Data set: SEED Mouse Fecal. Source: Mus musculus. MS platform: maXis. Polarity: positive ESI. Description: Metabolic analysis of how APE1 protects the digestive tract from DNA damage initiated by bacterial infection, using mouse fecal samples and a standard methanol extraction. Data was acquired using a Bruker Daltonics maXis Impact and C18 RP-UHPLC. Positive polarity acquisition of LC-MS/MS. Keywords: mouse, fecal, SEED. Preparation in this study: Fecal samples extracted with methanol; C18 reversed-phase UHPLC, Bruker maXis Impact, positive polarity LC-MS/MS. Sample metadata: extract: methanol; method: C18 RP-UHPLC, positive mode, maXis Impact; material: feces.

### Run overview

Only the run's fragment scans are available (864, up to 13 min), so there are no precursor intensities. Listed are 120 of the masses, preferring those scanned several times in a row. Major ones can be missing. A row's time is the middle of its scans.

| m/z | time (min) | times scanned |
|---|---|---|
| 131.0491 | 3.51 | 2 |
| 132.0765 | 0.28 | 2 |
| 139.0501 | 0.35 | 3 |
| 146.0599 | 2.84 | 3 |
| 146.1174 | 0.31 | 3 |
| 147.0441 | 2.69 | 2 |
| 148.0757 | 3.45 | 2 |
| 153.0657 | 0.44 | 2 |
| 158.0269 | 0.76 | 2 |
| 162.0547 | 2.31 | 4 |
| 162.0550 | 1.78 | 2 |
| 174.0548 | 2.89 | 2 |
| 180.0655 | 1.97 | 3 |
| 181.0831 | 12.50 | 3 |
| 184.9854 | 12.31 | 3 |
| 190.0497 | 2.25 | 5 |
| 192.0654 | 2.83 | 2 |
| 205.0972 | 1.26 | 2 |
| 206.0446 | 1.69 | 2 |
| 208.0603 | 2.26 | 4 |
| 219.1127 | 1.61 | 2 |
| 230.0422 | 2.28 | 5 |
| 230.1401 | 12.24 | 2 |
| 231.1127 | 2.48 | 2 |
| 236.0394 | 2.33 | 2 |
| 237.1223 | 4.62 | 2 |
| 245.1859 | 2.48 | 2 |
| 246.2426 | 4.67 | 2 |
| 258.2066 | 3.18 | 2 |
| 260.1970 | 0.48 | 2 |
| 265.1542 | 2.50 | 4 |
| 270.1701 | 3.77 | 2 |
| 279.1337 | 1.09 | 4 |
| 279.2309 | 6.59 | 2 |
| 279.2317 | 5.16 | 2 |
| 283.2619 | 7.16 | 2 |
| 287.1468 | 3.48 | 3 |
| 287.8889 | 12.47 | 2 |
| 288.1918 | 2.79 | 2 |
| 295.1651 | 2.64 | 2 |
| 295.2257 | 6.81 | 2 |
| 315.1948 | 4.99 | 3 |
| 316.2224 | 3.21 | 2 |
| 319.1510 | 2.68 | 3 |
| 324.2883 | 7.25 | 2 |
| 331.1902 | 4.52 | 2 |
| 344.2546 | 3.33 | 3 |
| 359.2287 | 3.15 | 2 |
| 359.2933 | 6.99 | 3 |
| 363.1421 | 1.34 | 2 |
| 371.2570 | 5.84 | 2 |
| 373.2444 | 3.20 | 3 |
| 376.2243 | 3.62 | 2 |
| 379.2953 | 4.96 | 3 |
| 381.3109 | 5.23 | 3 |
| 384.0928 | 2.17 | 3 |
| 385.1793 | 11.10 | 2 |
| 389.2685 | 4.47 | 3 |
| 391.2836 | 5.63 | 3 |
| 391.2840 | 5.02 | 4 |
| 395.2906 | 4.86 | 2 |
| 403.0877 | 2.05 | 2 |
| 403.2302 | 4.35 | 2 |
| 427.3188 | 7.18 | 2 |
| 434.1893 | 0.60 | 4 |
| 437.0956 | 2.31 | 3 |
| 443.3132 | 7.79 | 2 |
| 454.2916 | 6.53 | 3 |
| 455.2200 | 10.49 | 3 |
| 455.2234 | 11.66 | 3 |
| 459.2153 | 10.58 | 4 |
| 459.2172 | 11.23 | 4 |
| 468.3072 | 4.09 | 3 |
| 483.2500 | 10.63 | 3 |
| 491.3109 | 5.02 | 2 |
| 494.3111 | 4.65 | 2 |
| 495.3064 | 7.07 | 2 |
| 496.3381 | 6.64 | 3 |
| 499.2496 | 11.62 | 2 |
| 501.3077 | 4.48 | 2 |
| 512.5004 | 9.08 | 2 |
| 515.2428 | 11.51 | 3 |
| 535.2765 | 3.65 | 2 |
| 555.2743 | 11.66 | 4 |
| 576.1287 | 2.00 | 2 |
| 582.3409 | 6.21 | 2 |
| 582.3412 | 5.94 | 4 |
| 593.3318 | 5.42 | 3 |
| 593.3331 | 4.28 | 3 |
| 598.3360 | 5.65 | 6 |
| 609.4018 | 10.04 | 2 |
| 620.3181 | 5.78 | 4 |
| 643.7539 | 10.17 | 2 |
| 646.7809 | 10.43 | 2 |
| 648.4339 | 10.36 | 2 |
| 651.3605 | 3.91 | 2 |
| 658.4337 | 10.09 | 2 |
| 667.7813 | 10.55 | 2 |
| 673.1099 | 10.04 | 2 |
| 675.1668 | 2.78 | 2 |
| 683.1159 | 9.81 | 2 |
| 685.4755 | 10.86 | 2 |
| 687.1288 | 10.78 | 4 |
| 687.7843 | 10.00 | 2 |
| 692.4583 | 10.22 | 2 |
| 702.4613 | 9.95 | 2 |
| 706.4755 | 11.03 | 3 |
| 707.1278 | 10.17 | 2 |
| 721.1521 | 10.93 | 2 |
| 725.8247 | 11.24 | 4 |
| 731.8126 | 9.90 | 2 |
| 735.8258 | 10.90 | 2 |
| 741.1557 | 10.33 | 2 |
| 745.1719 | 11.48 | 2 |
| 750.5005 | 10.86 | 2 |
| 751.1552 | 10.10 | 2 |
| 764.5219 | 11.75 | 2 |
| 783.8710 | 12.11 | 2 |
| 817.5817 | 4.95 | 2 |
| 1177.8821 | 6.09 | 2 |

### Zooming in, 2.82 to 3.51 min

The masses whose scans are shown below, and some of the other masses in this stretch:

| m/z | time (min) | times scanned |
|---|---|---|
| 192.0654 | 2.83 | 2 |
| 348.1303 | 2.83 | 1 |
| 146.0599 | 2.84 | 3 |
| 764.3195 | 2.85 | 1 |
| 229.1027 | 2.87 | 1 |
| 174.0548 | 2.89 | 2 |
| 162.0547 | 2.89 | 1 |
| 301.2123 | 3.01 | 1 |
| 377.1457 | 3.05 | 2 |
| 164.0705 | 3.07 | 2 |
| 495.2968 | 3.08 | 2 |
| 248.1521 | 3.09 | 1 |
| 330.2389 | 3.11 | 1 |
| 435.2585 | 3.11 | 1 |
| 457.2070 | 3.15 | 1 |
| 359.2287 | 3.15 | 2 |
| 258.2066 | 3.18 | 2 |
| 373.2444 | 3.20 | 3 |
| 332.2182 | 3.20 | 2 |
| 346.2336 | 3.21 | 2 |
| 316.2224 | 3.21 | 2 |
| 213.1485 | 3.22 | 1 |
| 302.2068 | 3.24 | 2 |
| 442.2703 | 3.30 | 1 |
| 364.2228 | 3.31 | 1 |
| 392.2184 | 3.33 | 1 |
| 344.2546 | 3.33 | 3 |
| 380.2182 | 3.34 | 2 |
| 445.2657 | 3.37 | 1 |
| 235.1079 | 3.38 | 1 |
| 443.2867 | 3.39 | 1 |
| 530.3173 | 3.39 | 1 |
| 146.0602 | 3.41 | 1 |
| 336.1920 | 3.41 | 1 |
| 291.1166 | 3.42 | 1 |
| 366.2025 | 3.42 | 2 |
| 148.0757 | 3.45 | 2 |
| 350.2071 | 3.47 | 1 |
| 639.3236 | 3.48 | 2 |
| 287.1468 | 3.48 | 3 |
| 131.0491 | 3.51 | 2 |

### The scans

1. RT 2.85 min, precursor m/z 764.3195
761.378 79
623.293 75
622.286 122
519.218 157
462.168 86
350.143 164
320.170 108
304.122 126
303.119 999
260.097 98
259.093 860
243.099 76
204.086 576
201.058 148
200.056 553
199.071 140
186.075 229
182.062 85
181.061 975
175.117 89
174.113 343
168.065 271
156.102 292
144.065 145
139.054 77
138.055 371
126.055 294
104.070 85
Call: By mass alone: 174.113 C8H16NO3+, 156.102 C8H14NO2+, 144.065 C6H10NO3+, 126.055 C6H8NO2+, 104.070 C4H10NO2+.

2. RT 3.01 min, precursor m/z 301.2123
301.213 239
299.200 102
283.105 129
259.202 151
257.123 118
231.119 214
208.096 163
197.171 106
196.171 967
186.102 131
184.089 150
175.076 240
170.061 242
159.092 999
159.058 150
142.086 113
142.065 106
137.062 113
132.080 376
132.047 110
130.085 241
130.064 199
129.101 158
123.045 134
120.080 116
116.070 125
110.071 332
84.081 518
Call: Composition C15H29N2O4+; not identified further. This scan alone may not settle the call.

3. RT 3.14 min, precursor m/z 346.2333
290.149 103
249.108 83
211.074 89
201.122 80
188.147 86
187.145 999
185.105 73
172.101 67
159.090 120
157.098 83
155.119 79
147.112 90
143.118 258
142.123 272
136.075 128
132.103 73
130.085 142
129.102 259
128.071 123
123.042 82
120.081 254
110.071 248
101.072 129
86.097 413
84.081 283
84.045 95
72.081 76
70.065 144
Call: Ion C16H32N3O5+, likely [M+H]+ of C16H31N3O5; structure open. Estimated probability 0.86.
Assigned peaks: 70.065: C4H8N+; 72.081: C4H10N+; 84.045: C4H6NO+; 84.081: C5H10N+; 86.097: C5H12N+; 101.072: C4H9N2O+; 110.071: C5H8N3+; 120.081: C8H10N+; 129.102: C6H13N2O+; 130.085: C6H12NO2+; 136.075: C8H10NO+; 142.123: C8H16NO+; 143.118: C7H15N2O+; 147.112: C6H15N2O2+; 187.145: C9H19N2O2+; 201.122: C9H17N2O3+

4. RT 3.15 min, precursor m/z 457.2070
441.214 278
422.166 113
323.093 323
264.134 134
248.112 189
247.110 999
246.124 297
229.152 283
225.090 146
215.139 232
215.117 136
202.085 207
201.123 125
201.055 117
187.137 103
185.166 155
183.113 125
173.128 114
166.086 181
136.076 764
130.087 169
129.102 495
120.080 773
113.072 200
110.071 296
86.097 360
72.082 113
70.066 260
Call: Likely Gln-Tyr-Phe, NC(=O)CCC(N)C(=O)NC(Cc1ccc(O)cc1)C(=O)NC(Cc1ccccc1)C(=O)O or a close isomer (C23H28N4O6, [M+H]+). Estimated probability 0.72. Likely class: Polypeptides. This scan alone may not settle the call.
Assigned peaks: 70.066: C4H8N+; 86.097: C5H12N+; 110.071: C5H8N3+; 113.072: C5H9N2O+; 120.080: C8H10N+; 129.102: C6H13N2O+; 130.087: C6H12NO2+; 136.076: C8H10NO+; 166.086: C9H12NO2+; 173.128: C8H17N2O2+; 183.113: C9H15N2O2+; 201.055: C12H9O3+; 201.123: C9H17N2O3+; 202.085: C12H12NO2+; 215.117: C13H15N2O+; 215.139: C10H19N2O3+; 225.090: C15H13O2+; 246.124: C13H16N3O2+; 264.134: C13H18N3O3+; 323.093: C19H15O5+

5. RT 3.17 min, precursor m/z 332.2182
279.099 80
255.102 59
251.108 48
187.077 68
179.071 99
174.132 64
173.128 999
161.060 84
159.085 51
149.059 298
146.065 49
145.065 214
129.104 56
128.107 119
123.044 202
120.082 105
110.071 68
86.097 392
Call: [M+H]+ of C15H29N3O5; a weak lead is Ser-Ile-Ile, CCC(C)C(NC(=O)C(NC(=O)C(N)CO)C(C)CC)C(=O)O or something close to it. Estimated probability 0.51. Likely class: Carboxylic acids and derivatives.
Assigned peaks: 86.097: C5H12N+; 110.071: C5H8N3+; 120.082: C8H10N+; 123.044: C7H7O2+; 128.107: C7H14NO+; 145.065: C10H9O+; 149.059: C9H9O2+; 161.060: C10H9O2+; 173.128: C8H17N2O2+; 179.071: C10H11O3+
Ranked candidates for C15H29N3O5 [M+H]+: Ser-Ile-Ile, CCC(C)C(NC(=O)C(NC(=O)C(N)CO)C(C)CC)C(=O)O, p=0.08; Ser-Leu-Leu, CC(C)CC(NC(=O)C(CC(C)C)NC(=O)C(N)CO)C(=O)O, p=0.04; Ser-Ile-Leu, CCC(C)C(NC(=O)C(N)CO)C(=O)NC(CC(C)C)C(=O)O, p=0.03; other, p=0.85

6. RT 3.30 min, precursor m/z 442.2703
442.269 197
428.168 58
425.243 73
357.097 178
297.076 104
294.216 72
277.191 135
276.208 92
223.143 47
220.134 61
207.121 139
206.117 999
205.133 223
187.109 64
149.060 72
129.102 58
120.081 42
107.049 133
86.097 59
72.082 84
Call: Ion formula probably C25H36N3O4+. Estimated probability 0.67.
Assigned peaks: 72.082: C4H10N+; 86.097: C5H12N+; 107.049: C7H7O+; 120.081: C8H10N+; 129.102: C6H13N2O+; 149.060: C9H9O2+; 205.133: C12H17N2O+; 206.117: C12H16NO2+; 223.143: C12H19N2O2+; 276.208: C16H26N3O+; 277.191: C16H25N2O2+; 294.216: C16H28N3O2+; 425.243: C25H33N2O4+; 442.269: C25H36N3O4+ precursor
Ranked candidates for C25H35N3O4 [M+H]+: NCCCCN(CCCNC(=O)CCc1ccc(O)cc1)C(=O)CCc1ccc(O)cc1 (in silico), p=0.12; O=C(CCc1ccc(O)cc1)NCCCCNCCCNC(=O)CCc1ccc(O)cc1 (in silico), p=0.03; other, p=0.85

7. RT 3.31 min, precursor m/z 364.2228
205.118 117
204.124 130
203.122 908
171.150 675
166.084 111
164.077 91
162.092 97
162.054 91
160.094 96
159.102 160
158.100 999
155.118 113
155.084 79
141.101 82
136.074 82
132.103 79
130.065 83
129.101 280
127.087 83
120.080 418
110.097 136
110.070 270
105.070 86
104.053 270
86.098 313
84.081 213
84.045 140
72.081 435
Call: Ion C19H30N3O4+, likely [M+H]+ of C19H29N3O4; structure open.

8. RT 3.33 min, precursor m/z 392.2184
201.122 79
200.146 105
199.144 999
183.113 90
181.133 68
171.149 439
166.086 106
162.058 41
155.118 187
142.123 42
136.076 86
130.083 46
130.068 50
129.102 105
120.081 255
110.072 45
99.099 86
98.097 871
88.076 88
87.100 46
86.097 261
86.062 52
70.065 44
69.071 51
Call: Ion formula probably C20H30N3O5+. Estimated probability 0.62.
Assigned peaks: 70.065: C4H8N+; 86.097: C5H12N+; 88.076: C4H10NO+; 98.097: C6H12N+; 120.081: C8H10N+; 129.102: C6H13N2O+; 136.076: C8H10NO+; 155.118: C8H15N2O+; 166.086: C9H12NO2+; 171.149: C9H19N2O+; 181.133: C10H17N2O+; 183.113: C9H15N2O2+; 199.144: C10H19N2O2+; 201.122: C9H17N2O3+

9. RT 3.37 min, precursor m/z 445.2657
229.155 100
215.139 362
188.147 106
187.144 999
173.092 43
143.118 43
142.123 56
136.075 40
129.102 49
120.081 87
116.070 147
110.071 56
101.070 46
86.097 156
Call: Ion C20H37N4O7+, likely [M+H]+ of C20H36N4O7; structure open. This scan alone may not settle the call. Estimated probability 0.85.
Assigned peaks: 86.097: C5H12N+; 101.070: C4H9N2O+; 110.071: C5H8N3+; 116.070: C5H10NO2+; 120.081: C8H10N+; 129.102: C6H13N2O+; 136.075: C8H10NO+; 142.123: C8H16NO+; 143.118: C7H15N2O+; 173.092: C7H13N2O3+; 187.144: C9H19N2O2+; 215.139: C10H19N2O3+; 229.155: C11H21N2O3+

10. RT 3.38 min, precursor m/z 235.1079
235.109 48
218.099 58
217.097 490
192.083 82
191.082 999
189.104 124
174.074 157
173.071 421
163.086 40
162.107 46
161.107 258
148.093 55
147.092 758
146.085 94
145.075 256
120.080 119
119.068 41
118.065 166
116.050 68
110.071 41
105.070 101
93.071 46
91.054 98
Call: [M+H]+ of C12H14N2O3; best candidate, uncertain: 4-(2-hydroxyethyl)-6,7-dimethyl-1H-quinoxaline-2,3-dione, Cc1cc2[nH]c(=O)c(=O)n(CCO)c2cc1C. Estimated probability 0.57.
Assigned peaks: 91.054: C7H7+; 105.070: C8H9+; 116.050: C8H6N+; 118.065: C8H8N+; 120.080: C8H10N+; 145.075: C9H9N2+; 147.092: C9H11N2+; 161.107: C10H13N2+; 163.086: C9H11N2O+; 173.071: C10H9N2O+; 191.082: C10H11N2O2+; 217.097: C12H13N2O2+; 235.109: C12H15N2O3+ precursor
Ranked candidates for C12H14N2O3 [M+H]+: 4-(2-hydroxyethyl)-6,7-dimethyl-1H-quinoxaline-2,3-dione, Cc1cc2[nH]c(=O)c(=O)n(CCO)c2cc1C, p=0.57; other, p=0.43

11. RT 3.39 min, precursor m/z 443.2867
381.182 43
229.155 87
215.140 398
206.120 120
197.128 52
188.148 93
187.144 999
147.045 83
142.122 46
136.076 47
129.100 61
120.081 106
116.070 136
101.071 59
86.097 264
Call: Ion formula probably C21H39N4O6+. Estimated probability 0.69.
Assigned peaks: 86.097: C5H12N+; 101.071: C4H9N2O+; 116.070: C5H10NO2+; 120.081: C8H10N+; 136.076: C8H10NO+; 142.122: C8H16NO+; 147.045: C9H7O2+; 187.144: C9H19N2O2+; 197.128: C10H17N2O2+; 215.140: C10H19N2O3+; 229.155: C11H21N2O3+

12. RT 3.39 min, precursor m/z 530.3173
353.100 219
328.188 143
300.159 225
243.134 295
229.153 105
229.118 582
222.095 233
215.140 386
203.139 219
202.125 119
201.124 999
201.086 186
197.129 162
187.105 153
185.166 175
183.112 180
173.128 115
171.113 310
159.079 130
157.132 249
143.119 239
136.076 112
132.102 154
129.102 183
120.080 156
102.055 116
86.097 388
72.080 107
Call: Ion formula probably C24H44N5O8+. Estimated probability 0.77.
Assigned peaks: 72.080: C4H10N+; 86.097: C5H12N+; 102.055: C4H8NO2+; 120.080: C8H10N+; 129.102: C6H13N2O+; 132.102: C6H14NO2+; 136.076: C8H10NO+; 143.119: C7H15N2O+; 157.132: C8H17N2O+; 159.079: C9H9N3+•; 171.113: C8H15N2O2+; 173.128: C8H17N2O2+; 183.112: C9H15N2O2+; 197.129: C10H17N2O2+; 201.086: C8H13N2O4+; 201.124: C12H15N3+•; 203.139: C9H19N2O3+; 215.140: C10H19N2O3+; 229.118: C10H17N2O4+; 229.153: C11H21N2O3+; 243.134: C11H19N2O4+

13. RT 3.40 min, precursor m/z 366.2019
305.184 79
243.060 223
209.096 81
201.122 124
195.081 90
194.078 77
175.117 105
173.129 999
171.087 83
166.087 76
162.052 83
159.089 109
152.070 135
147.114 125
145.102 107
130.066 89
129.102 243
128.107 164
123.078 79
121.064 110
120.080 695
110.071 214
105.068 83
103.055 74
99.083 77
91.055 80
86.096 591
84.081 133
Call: Ion C18H28N3O5+, likely [M+H]+ of C18H27N3O5; structure open. Estimated probability 0.96. Likely class: Polypeptides.
Assigned peaks: 84.081: C5H10N+; 86.096: C5H12N+; 91.055: C7H7+; 103.055: C8H7+; 110.071: C5H8N3+; 120.080: C8H10N+; 121.064: C8H9O+; 128.107: C7H14NO+; 129.102: C6H13N2O+; 130.066: C9H8N+; 145.102: C11H13+; 152.070: C8H10NO2+; 166.087: C9H12NO2+; 173.129: C8H17N2O2+; 194.078: C5H12N3O5+; 195.081: C14H11O+; 201.122: C9H17N2O3+; 209.096: C15H13O+; 305.184: C17H25N2O3+
Ranked candidates for C18H27N3O5 [M+H]+: Leu-Ser-Phe, CC(C)CC(N)C(=O)NC(CO)C(=O)NC(Cc1ccccc1)C(=O)O, p=0.10; Ser-Leu-Phe, CC(C)CC(NC(=O)C(N)CO)C(=O)NC(Cc1ccccc1)C(=O)O, p=0.08; Ser-Ile-Phe, CCC(C)C(NC(=O)C(N)CO)C(=O)NC(Cc1ccccc1)C(=O)O, p=0.05; other, p=0.77

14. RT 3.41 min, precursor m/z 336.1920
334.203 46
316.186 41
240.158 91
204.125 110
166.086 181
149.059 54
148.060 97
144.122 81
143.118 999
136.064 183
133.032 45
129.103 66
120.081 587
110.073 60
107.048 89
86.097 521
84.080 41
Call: [M+H]+ of C17H25N3O4; a weak lead is Gly-Leu-Phe, CC(C)CC(NC(=O)CN)C(=O)NC(Cc1ccccc1)C(=O)O or something close to it. Estimated probability 0.50.
Assigned peaks: 84.080: C5H10N+; 86.097: C5H12N+; 107.048: C7H7O+; 120.081: C8H10N+; 129.103: C6H13N2O+; 136.064: C7H8N2O+•; 143.118: C7H15N2O+; 148.060: C5H10NO4+; 149.059: C9H9O2+; 166.086: C9H12NO2+; 204.125: C12H16N2O+•; 240.158: C13H22NO3+
Ranked candidates for C17H25N3O4 [M+H]+: Gly-Leu-Phe, CC(C)CC(NC(=O)CN)C(=O)NC(Cc1ccccc1)C(=O)O, p=0.38; Leu-Gly-Phe, CC(C)CC(N)C(=O)NCC(=O)NC(Cc1ccccc1)C(=O)O, p=0.15; Gly-Ile-Phe, CCC(C)C(NC(=O)CN)C(=O)NC(Cc1ccccc1)C(=O)O, p=0.04; Gly-Phe-Leu, CC(C)CC(NC(=O)C(Cc1ccccc1)NC(=O)CN)C(=O)O, p=0.04; other, p=0.39

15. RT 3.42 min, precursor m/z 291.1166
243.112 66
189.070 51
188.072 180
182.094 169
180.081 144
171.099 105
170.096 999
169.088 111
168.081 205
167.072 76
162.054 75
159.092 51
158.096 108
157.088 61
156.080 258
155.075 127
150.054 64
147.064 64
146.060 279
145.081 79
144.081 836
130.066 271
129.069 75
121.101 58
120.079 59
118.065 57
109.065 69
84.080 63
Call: Ion C15H19N2O2S+, likely [M+H]+ of C15H18N2O2S; structure open. Estimated probability 0.85.
Assigned peaks: 84.080: C5H10N+; 109.065: C7H9O+; 118.065: C8H8N+; 121.101: C9H13+; 129.069: C10H9+; 130.066: C9H8N+; 144.081: C10H10N+; 146.060: C9H8NO+; 150.054: C8H8NO2+; 156.080: C11H10N+; 158.096: C11H12N+; 159.092: C10H11N2+; 162.054: C9H8NO2+; 168.081: C12H10N+; 169.088: C12H11N+•; 170.096: C12H12N+; 180.081: C13H10N+; 189.070: C15H9+; 243.112: C14H15N2O2+
Ranked candidates for C15H18N2O2S [M+H]+: CSCCC1NC(C(=O)O)Cc2c1[nH]c1ccccc21 (in silico), p=0.18; other, p=0.82

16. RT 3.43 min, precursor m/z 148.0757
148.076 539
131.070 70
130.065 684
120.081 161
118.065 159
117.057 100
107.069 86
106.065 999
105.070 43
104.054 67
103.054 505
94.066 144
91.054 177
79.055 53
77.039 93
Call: Likely O=C1CCc2ccccc2N1 (C9H9NO, [M+H]+). Estimated probability 0.73.
Assigned peaks: 77.039: C6H5+ phenyl; 79.055: C6H7+; 91.054: C7H7+ benzyl/tropylium; 94.066: C6H8N+; 103.054: C8H7+; 105.070: C8H9+; 106.065: C7H8N+; 117.057: C8H7N+•; 118.065: C8H8N+; 120.081: C8H10N+; 130.065: C9H8N+; 148.076: C9H10NO+ precursor
Ranked candidates for C9H9NO [M+H]+: O=C1CCc2ccccc2N1, p=0.73; 1,4-dihydroquinolin-3-ol, OC1=CNc2ccccc2C1, p=0.05; other, p=0.22

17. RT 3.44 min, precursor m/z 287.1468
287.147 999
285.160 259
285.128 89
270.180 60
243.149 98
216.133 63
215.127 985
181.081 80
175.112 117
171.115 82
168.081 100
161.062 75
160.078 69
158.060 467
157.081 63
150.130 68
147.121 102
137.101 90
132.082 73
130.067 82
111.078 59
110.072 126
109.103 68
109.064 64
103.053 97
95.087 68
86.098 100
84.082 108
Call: By mass alone: 103.053 C8H7+.

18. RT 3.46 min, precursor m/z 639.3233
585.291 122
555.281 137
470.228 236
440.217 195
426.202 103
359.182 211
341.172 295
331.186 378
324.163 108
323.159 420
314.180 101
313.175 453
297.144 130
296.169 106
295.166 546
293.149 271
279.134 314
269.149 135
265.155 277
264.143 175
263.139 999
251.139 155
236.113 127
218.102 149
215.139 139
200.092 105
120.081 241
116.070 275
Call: Ion formula probably C30H47N4O11+. Estimated probability 0.64.
Assigned peaks: 116.070: C5H10NO2+; 120.081: C8H10N+; 200.092: C9H14NO4+; 215.139: C10H19N2O3+; 218.102: C9H16NO5+; 236.113: C9H18NO6+; 251.139: C13H19N2O3+; 263.139: C14H19N2O3+; 265.155: C14H21N2O3+; 269.149: C13H21N2O4+; 279.134: C14H19N2O4+; 293.149: C15H21N2O4+; 295.166: C15H23N2O4+; 297.144: C14H21N2O5+; 313.175: C15H25N2O5+; 323.159: C16H23N2O5+; 331.186: C15H27N2O6+; 426.202: C25H30O6+•; 585.291: C30H41N4O8+
Ranked candidates for C30H46N4O11 [M+H]+: CC(C)CC(NC(=O)C(NCC(=O)C(O)C(O)C(O)CO)C(C)O)C(=O)NC(Cc1ccccc1)C(=O)N1CCCC1C(=O)O (in silico), p=0.14; other, p=0.86

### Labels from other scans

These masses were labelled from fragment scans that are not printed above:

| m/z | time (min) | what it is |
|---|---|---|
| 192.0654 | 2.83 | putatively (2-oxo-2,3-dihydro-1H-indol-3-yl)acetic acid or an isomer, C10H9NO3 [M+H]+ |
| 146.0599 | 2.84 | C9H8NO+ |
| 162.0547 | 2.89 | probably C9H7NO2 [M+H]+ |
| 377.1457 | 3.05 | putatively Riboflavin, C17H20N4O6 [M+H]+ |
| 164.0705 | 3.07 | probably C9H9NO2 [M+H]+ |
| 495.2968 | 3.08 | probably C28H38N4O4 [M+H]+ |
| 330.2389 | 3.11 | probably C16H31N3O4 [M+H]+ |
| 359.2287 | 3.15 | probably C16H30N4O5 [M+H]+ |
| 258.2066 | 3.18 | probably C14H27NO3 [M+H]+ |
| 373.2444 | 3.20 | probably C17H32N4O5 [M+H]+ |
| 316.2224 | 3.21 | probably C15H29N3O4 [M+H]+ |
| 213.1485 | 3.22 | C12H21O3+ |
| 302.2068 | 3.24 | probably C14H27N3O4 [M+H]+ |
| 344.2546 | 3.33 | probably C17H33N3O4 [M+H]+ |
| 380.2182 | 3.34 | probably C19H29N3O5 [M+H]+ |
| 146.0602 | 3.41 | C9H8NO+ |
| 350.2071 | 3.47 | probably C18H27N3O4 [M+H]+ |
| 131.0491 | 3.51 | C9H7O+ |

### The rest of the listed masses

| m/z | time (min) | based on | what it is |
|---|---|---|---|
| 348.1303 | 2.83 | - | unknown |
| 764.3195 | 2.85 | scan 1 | unknown |
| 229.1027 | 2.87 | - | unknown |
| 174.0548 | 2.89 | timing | probably [M+H-H2O]+ of the molecule that gives 192.0654 (putatively (2-oxo-2,3-dihydro-1H-indol-3-yl)acetic acid or an isomer) |
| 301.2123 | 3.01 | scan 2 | probably C15H29N2O4+ |
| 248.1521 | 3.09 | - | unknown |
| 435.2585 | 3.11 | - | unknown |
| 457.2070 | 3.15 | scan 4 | likely Gln-Tyr-Phe or an isomer, C23H28N4O6 [M+H]+ |
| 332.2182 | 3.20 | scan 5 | tentatively Ser-Ile-Ile or an isomer, C15H29N3O5 [M+H]+ |
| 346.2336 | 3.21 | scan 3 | probably C16H31N3O5 [M+H]+ |
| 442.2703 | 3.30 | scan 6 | tentatively C25H36N3O4+ |
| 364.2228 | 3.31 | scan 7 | probably C19H29N3O4 [M+H]+ |
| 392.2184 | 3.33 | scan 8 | tentatively C20H30N3O5+ |
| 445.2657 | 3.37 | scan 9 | probably C20H36N4O7 [M+H]+ |
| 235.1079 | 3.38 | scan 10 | tentatively 4-(2-hydroxyethyl)-6,7-dimethyl-1H-quinoxaline-2,3-dione, C12H14N2O3 [M+H]+ |
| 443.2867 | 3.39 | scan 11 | tentatively C21H39N4O6+ |
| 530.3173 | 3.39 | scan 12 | tentatively C24H44N5O8+ |
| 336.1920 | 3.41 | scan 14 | tentatively Gly-Leu-Phe or an isomer, C17H25N3O4 [M+H]+ |
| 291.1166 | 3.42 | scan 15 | probably C15H18N2O2S [M+H]+ |
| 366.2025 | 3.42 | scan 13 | probably C18H27N3O5 [M+H]+ |
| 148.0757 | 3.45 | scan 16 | likely O=C1CCc2ccccc2N1, C9H9NO [M+H]+ |
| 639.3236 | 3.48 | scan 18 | tentatively C30H47N4O11+ |
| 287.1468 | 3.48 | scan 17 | unknown |

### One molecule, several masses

- At 2.83 min, 2 masses probably come from one molecule, putatively (2-oxo-2,3-dihydro-1H-indol-3-yl)acetic acid or an isomer (C10H9NO3): 192.0654 [M+H]+ and 174.0548 [M+H-H2O]+.